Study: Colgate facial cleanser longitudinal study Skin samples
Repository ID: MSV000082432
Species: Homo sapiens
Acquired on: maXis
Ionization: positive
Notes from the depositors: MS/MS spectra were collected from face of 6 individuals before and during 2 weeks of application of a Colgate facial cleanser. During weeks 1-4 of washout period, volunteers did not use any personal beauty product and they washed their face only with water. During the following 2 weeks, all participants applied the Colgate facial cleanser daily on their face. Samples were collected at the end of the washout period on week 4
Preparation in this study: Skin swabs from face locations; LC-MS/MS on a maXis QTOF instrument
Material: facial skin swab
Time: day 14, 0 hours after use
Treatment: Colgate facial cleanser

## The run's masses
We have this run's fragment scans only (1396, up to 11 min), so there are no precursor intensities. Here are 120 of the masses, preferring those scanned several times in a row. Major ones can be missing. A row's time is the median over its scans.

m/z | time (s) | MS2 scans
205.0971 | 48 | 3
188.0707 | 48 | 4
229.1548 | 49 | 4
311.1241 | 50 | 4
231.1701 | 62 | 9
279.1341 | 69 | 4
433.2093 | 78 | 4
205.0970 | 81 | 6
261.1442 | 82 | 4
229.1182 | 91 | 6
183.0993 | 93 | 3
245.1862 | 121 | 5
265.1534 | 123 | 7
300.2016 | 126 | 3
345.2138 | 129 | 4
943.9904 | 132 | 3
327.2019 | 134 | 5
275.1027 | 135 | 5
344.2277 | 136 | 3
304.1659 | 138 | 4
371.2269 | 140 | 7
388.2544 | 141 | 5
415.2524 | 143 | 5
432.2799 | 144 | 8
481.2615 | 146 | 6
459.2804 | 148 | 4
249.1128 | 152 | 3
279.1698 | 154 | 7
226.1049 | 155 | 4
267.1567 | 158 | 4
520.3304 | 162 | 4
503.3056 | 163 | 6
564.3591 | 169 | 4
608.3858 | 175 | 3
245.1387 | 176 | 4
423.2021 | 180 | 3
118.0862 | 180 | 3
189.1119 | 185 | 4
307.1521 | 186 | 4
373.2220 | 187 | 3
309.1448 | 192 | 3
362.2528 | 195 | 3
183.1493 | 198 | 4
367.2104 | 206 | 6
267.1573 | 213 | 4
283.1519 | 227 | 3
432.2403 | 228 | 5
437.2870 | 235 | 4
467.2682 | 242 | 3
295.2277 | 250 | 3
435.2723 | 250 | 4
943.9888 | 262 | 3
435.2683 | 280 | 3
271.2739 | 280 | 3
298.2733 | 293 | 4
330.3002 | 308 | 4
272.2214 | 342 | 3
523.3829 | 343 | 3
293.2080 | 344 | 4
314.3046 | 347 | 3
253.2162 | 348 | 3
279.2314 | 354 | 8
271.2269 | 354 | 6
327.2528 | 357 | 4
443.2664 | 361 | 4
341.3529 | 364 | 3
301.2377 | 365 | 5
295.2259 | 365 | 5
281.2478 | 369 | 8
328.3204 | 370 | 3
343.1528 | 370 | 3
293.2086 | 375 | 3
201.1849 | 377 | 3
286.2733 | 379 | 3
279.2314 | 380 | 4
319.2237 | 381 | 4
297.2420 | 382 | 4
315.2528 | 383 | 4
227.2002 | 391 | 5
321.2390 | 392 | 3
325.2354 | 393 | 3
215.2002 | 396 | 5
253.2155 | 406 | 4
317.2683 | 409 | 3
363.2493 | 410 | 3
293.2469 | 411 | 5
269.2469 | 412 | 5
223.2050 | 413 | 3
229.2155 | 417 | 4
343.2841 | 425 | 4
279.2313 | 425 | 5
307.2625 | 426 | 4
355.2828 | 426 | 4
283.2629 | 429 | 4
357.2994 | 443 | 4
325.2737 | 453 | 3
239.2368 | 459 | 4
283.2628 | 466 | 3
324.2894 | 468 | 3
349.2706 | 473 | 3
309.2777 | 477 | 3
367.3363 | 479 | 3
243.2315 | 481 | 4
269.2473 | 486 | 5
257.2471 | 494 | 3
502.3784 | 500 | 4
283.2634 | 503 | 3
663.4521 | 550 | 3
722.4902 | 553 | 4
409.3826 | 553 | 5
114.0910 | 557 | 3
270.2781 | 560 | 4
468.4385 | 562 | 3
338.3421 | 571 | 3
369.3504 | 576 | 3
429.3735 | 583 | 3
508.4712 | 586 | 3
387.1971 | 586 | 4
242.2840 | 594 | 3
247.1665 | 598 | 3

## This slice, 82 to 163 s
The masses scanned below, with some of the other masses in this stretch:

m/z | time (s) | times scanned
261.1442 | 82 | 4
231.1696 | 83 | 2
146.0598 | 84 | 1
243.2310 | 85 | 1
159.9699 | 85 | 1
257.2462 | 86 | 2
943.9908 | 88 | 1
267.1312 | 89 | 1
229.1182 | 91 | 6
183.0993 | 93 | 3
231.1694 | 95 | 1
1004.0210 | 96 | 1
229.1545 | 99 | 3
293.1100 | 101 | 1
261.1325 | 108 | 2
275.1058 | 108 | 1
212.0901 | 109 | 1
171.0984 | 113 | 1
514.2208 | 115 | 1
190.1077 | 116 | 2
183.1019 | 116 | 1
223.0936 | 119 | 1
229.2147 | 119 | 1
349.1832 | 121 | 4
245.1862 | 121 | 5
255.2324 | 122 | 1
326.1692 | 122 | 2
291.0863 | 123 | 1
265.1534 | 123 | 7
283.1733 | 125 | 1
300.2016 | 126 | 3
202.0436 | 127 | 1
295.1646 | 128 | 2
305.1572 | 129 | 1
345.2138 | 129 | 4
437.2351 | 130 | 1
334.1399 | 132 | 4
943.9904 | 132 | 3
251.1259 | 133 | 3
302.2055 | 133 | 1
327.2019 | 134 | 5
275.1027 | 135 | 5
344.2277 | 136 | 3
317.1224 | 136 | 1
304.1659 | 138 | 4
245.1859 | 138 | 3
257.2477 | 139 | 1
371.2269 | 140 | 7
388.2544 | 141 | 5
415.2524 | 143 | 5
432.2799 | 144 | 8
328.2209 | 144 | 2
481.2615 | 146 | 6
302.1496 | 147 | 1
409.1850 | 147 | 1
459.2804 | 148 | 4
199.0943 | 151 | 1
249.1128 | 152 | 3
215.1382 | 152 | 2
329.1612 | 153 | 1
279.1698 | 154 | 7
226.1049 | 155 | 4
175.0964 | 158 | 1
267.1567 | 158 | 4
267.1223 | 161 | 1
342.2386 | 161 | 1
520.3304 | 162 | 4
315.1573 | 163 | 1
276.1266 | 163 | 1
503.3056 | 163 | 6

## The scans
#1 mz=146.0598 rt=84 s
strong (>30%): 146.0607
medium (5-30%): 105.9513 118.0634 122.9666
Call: Best ion formula, uncertain: C9H8NO+. This scan alone may not settle the call.

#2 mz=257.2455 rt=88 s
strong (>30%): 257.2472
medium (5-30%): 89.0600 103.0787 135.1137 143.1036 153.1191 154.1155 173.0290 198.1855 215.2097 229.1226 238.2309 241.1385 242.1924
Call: Best ion formula, uncertain: C16H33O2+. This scan alone may not settle the call. Much of the strong signal is not assigned to this ion.

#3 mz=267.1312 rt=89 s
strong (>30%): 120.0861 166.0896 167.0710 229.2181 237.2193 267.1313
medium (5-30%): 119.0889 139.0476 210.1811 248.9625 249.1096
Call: Best ion formula, uncertain: C13H19N2O4+. This scan alone may not settle the call. Much of the strong signal is not assigned to this ion.

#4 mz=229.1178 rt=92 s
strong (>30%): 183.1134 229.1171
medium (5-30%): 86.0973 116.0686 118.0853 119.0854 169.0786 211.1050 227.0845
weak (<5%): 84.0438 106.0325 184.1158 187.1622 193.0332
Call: Likely formula C10H16N2O4 ([M+H]+, ion C10H17N2O4+). Estimated probability 0.82. Class: Carboxylic acids and derivatives. This scan alone may not settle the call.
Peaks: m/z 84.0438 C4H6NO+; m/z 86.0973 C5H12N+; m/z 118.0853 C5H12NO2+; m/z 119.0854 C9H11+; m/z 183.1134 C9H15N2O2+ loss of CH2O2; m/z 229.1171 C10H17N2O4+ (precursor)
Ranked candidates for C10H16N2O4 [M+H]+: Pyroglutamylvaline, CC(C)C(NC(=O)C1CCC(=O)N1)C(=O)O (0.24); other (0.76)

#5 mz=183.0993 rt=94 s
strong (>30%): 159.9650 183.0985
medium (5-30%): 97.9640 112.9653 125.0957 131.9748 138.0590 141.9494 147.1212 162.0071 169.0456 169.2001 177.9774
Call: Likely inorganic or metal-containing ion. This scan alone may not settle the call. Estimated probability 0.78.

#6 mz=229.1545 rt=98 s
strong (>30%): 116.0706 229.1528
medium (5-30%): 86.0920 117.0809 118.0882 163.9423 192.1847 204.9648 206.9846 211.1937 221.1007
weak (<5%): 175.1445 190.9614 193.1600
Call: Likely formula C11H20N2O3 ([M+H]+, ion C11H21N2O3+). Estimated probability 0.91. Class: Carboxylic acids and derivatives. This scan alone may not settle the call.
Peaks: m/z 116.0706 C5H10NO2+; m/z 175.1445 C8H19N2O2+ loss of C3H2O; m/z 229.1528 C11H21N2O3+ (precursor)
Ranked candidates for C11H20N2O3 [M+H]+: H-Ile-Pro-OH, CCC(C)C(N)C(=O)N1CCCC1C(=O)O (0.17); Leucylproline, CC(C)CC(N)C(=O)N1CCCC1C(=O)O (0.09); other (0.74)

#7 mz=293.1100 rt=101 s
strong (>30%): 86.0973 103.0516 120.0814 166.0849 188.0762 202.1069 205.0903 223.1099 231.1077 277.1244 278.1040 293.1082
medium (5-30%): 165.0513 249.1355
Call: Best ion formula, uncertain: C14H17N2O5+. This scan alone may not settle the call.

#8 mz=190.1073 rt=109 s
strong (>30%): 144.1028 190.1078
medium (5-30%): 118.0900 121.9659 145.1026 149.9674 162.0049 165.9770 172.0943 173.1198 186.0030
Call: Composition C8H16NO4+; not identified further. This scan alone may not settle the call.

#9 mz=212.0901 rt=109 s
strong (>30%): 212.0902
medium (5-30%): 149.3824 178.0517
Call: Best ion formula, uncertain: C8H15NNaO4+. This ion alone may not settle the call.

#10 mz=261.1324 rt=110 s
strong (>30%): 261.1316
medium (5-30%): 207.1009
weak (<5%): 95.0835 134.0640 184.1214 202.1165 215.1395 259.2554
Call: Best ion formula, uncertain: C10H22NaO6+. This ion alone may not settle the call.

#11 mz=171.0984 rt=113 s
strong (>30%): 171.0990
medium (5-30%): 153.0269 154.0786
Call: Best ion formula, uncertain: C7H16NaO3+. This scan alone may not settle the call.

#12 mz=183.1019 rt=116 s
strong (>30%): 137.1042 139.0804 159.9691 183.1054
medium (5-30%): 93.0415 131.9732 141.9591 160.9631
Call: Composition C10H15O3+; not identified further. This scan alone may not settle the call. Much of the strong signal is not assigned to this ion.

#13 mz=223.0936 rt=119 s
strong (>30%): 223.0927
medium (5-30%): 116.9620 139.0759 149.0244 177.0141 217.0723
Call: Best ion formula, uncertain: C10H16NaO4+.

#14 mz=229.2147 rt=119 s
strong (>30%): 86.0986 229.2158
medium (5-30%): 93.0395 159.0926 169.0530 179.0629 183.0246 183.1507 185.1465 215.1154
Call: Best ion formula, uncertain: C14H29O2+. This scan alone may not settle the call. Much of the strong signal is not assigned to this ion.

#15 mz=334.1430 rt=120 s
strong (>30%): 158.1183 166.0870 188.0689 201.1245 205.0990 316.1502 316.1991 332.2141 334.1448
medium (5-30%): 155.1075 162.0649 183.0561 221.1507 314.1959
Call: Neutral losses: C5H7NO3 to 205.0990. By mass alone: 158.1183 C8H16NO2+, 155.1075 C9H15O2+. No confident formula. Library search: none.

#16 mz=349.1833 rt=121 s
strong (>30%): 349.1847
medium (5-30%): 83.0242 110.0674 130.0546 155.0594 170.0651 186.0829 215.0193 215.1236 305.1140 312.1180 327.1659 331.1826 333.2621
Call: Best ion formula, uncertain: C18H23F2N4O+. This scan alone may not settle the call.

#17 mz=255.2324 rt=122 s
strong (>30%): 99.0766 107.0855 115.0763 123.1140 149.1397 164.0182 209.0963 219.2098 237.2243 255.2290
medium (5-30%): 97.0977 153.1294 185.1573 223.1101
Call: Likely formula C16H30O2 ([M+H]+, ion C16H31O2+). Much of the strong signal is not assigned to this ion.

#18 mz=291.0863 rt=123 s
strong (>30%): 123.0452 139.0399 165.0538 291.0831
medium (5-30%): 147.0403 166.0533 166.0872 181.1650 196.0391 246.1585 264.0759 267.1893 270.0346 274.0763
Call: Likely formula C15H14O6 ([M+H]+, ion C15H15O6+). This scan alone may not settle the call. Estimated probability 0.83.
Peaks: m/z 123.0452 C7H7O2+; m/z 139.0399 C7H7O3+; m/z 165.0538 C9H9O3+; m/z 291.0831 C15H15O6+ (precursor)
Ranked candidates for C15H14O6 [M+H]+: epicatechin, Oc1cc(O)c2c(c1)OC(c1ccc(O)c(O)c1)C(O)C2 (0.18); O=C1C=CC(C2Oc3cc(O)cc(O)c3CC2O)CC1=O (0.06); other (0.76)

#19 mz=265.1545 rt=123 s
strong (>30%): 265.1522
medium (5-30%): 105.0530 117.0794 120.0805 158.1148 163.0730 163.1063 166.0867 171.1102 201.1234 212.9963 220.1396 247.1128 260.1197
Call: Best ion formula, uncertain: C14H21N2O3+.

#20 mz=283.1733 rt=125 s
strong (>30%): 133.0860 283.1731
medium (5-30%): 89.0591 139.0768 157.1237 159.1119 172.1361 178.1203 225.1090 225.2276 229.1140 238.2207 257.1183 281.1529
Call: Composition C12H27O7+; not identified further. This scan alone may not settle the call.

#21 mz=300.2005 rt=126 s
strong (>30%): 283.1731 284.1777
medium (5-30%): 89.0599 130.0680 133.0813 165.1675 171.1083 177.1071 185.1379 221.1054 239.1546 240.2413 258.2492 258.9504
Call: Best ion formula, uncertain: C12H30NO7+. This ion alone may not settle the call.

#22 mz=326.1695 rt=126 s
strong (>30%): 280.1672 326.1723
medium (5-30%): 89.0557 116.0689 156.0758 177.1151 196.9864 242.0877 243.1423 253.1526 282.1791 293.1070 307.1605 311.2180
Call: Likely formula C15H23N3O5 ([M+H]+, ion C15H24N3O5+). Estimated probability 0.76. Class: Carboxylic acids and derivatives. This scan alone may not settle the call.
Peaks: m/z 156.0758 C6H10N3O2+; m/z 253.1526 C13H21N2O3+ loss of C2H3NO2; m/z 280.1672 C14H22N3O3+ loss of CH2O2; m/z 282.1791 C14H24N3O3+ loss of CO2; m/z 326.1723 C15H24N3O5+ (precursor)
Ranked candidates for C15H23N3O5 [M+H]+: O=C(O)CCCCCCCC(=O)NC(Cc1cnc[nH]1)C(=O)O (in silico) (0.14); other (0.86)

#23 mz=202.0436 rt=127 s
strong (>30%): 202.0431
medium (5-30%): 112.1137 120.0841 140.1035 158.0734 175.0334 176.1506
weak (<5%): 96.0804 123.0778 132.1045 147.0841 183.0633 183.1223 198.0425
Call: Tentatively Thiabendazole, c1ccc2[nH]c(-c3cscn3)nc2c1 (C10H7N3S, [M+H]+).

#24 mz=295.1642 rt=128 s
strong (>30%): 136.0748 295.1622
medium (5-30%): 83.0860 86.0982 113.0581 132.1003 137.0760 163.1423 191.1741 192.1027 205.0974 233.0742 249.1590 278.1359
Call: Best ion formula, uncertain: C15H23N2O4+. This scan alone may not settle the call.

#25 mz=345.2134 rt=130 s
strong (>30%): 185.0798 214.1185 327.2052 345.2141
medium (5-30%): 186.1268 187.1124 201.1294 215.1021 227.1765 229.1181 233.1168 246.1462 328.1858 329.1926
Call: Best ion formula, uncertain: C15H29N4O5+. This scan alone may not settle the call. Estimated probability 0.77.
Peaks: m/z 185.0798 C9H13O4+; m/z 186.1268 C13H16N+; m/z 187.1124 C13H15O+; m/z 214.1185 C9H16N3O3+; m/z 215.1021 C9H15N2O4+; m/z 227.1765 C12H23N2O2+; m/z 229.1181 C10H17N2O4+; m/z 328.1858 C15H26N3O5+ loss of NH3; m/z 345.2141 C15H29N4O5+ (precursor)

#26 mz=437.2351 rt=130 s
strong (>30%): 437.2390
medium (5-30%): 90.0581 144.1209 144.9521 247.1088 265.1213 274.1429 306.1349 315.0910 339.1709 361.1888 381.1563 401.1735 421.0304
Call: Composition C18H38NaO10+; not identified further. This ion alone may not settle the call.

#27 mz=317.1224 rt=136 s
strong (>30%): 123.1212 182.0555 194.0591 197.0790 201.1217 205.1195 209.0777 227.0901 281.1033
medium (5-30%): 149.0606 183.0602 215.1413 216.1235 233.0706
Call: Best ion formula, uncertain: C14H21O8+. This scan alone may not settle the call. Much of the strong signal is not assigned to this ion.

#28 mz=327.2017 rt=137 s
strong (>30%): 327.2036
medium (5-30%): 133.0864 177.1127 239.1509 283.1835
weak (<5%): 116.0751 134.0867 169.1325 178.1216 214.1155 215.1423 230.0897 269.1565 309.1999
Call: Tentatively heptaethylene glycol, OCCOCCOCCOCCOCCOCCOCCO (C14H30O8, [M+H]+).

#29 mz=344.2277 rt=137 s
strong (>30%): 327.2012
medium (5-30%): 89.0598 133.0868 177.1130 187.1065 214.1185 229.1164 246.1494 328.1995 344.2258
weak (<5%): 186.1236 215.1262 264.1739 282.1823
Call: Appears at about the same time as scan 28, and the two masses fit one molecule, C14H30O8, as [M+H]+ there and [M+NH4]+ here. [M+NH4]+ of C14H30O8: heptaethylene glycol, OCCOCCOCCOCCOCCOCCOCCO. Estimated probability 0.91. Class: Organooxygen compounds.
Peaks: m/z 89.0598 C4H9O2+ (*CCOCCO); m/z 133.0868 C6H13O3+ (*CCOCCOCCO); m/z 177.1130 C8H17O4+ (*CCOCCOCCOCCO); m/z 215.1262 C11H19O4+; m/z 327.2012 C14H31O8+ loss of NH3; m/z 344.2258 C14H34NO8+ (precursor)
Ranked candidates for C14H30O8 [M+NH4]+: heptaethylene glycol, OCCOCCOCCOCCOCCOCCOCCO (0.91); other (0.09)

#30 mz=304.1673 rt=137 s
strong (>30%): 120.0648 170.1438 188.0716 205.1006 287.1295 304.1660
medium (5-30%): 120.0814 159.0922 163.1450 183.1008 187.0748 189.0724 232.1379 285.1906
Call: Best ion formula, uncertain: C16H22N3O3+. This scan alone may not settle the call.

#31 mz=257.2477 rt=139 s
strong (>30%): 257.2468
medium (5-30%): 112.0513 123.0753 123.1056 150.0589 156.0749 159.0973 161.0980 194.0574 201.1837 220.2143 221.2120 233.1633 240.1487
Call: Best ion formula, uncertain: C16H33O2+.

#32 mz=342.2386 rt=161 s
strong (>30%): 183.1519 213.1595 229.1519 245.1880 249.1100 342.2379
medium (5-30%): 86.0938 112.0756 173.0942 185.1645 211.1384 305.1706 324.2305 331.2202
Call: Best ion formula, uncertain: C17H32N3O4+. This scan alone may not settle the call. Much of the strong signal is not assigned to this ion.

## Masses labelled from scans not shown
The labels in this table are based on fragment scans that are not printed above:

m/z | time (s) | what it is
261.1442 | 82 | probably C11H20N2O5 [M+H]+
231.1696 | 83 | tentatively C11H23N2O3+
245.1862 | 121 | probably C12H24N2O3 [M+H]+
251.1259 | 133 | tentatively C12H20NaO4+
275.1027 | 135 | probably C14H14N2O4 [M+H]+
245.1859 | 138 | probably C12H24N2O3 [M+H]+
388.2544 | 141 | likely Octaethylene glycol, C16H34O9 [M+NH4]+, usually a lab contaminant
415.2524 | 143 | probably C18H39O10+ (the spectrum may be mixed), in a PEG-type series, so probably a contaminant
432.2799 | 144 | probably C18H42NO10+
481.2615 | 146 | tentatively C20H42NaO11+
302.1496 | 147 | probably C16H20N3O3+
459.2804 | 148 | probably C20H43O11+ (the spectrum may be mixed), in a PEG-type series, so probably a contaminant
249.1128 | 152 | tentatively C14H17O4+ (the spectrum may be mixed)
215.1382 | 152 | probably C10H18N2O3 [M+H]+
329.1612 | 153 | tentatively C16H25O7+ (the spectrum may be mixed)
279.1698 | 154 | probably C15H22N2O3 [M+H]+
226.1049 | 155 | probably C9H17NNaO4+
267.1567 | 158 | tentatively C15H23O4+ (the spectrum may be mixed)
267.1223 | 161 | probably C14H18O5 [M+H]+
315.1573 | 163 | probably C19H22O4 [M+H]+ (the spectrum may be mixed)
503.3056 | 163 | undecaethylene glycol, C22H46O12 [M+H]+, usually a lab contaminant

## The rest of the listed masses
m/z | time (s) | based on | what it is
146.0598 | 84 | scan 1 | tentatively C9H8NO+
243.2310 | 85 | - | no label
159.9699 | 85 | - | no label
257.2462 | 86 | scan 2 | tentatively C16H33O2+ (the spectrum may be mixed)
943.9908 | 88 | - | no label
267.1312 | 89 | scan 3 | tentatively C13H19N2O4+ (the spectrum may be mixed)
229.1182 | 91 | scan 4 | probably C10H16N2O4 [M+H]+
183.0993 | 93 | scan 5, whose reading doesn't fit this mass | no label
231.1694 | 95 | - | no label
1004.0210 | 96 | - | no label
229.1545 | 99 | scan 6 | probably C11H20N2O3 [M+H]+
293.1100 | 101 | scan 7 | tentatively C14H17N2O5+
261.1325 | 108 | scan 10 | tentatively C10H22NaO6+
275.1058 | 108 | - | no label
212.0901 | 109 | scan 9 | tentatively C8H15NNaO4+
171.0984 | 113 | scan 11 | tentatively C7H16NaO3+
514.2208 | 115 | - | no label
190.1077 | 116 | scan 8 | probably C8H16NO4+
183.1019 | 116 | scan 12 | probably C10H15O3+ (the spectrum may be mixed)
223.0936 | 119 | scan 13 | tentatively C10H16NaO4+
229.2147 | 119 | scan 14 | tentatively C14H29O2+ (the spectrum may be mixed)
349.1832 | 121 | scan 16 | tentatively C18H23F2N4O+
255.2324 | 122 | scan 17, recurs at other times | probably C16H30O2 [M+H]+ (the spectrum may be mixed) (perhaps background, or a peak's tail)
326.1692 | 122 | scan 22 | probably C15H23N3O5 [M+H]+
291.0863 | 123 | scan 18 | probably C15H14O6 [M+H]+
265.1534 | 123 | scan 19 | tentatively C14H21N2O3+
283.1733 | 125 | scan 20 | probably C12H27O7+
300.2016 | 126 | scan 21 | tentatively C12H30NO7+
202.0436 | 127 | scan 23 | tentatively Thiabendazole, C10H7N3S [M+H]+
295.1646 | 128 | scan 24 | tentatively C15H23N2O4+
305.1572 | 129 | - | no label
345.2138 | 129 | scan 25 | tentatively C15H29N4O5+
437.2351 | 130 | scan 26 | probably C18H38NaO10+
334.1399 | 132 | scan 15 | no label
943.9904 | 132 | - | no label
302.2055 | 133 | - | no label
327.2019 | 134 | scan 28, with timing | probably [M+H]+ of the molecule that gives 344.2277 (heptaethylene glycol), usually a lab contaminant
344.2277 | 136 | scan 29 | heptaethylene glycol, C14H30O8 [M+NH4]+, usually a lab contaminant
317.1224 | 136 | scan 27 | tentatively C14H21O8+ (the spectrum may be mixed)
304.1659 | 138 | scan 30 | tentatively C16H22N3O3+
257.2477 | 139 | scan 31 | tentatively C16H33O2+
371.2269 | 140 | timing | probably [M+H]+ of the molecule that gives 388.2544 (likely Octaethylene glycol), usually a lab contaminant
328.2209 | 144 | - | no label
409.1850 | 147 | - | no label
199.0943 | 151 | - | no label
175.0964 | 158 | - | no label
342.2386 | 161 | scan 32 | tentatively C17H32N3O4+ (the spectrum may be mixed)
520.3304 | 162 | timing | probably [M+NH4]+ of the molecule that gives 503.3056 (undecaethylene glycol), usually a lab contaminant
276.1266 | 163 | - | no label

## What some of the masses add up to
- At 136 s, 2 masses probably come from one molecule, heptaethylene glycol (C14H30O8), usually a lab contaminant: 344.2277 [M+NH4]+ and 327.2019 [M+H]+.
- At 141 s, 2 masses probably come from one molecule, likely Octaethylene glycol (C16H34O9), usually a lab contaminant: 388.2544 [M+NH4]+ and 371.2269 [M+H]+.
- At 163 s, 2 masses probably come from one molecule, undecaethylene glycol (C22H46O12), usually a lab contaminant: 503.3056 [M+H]+ and 520.3304 [M+NH4]+.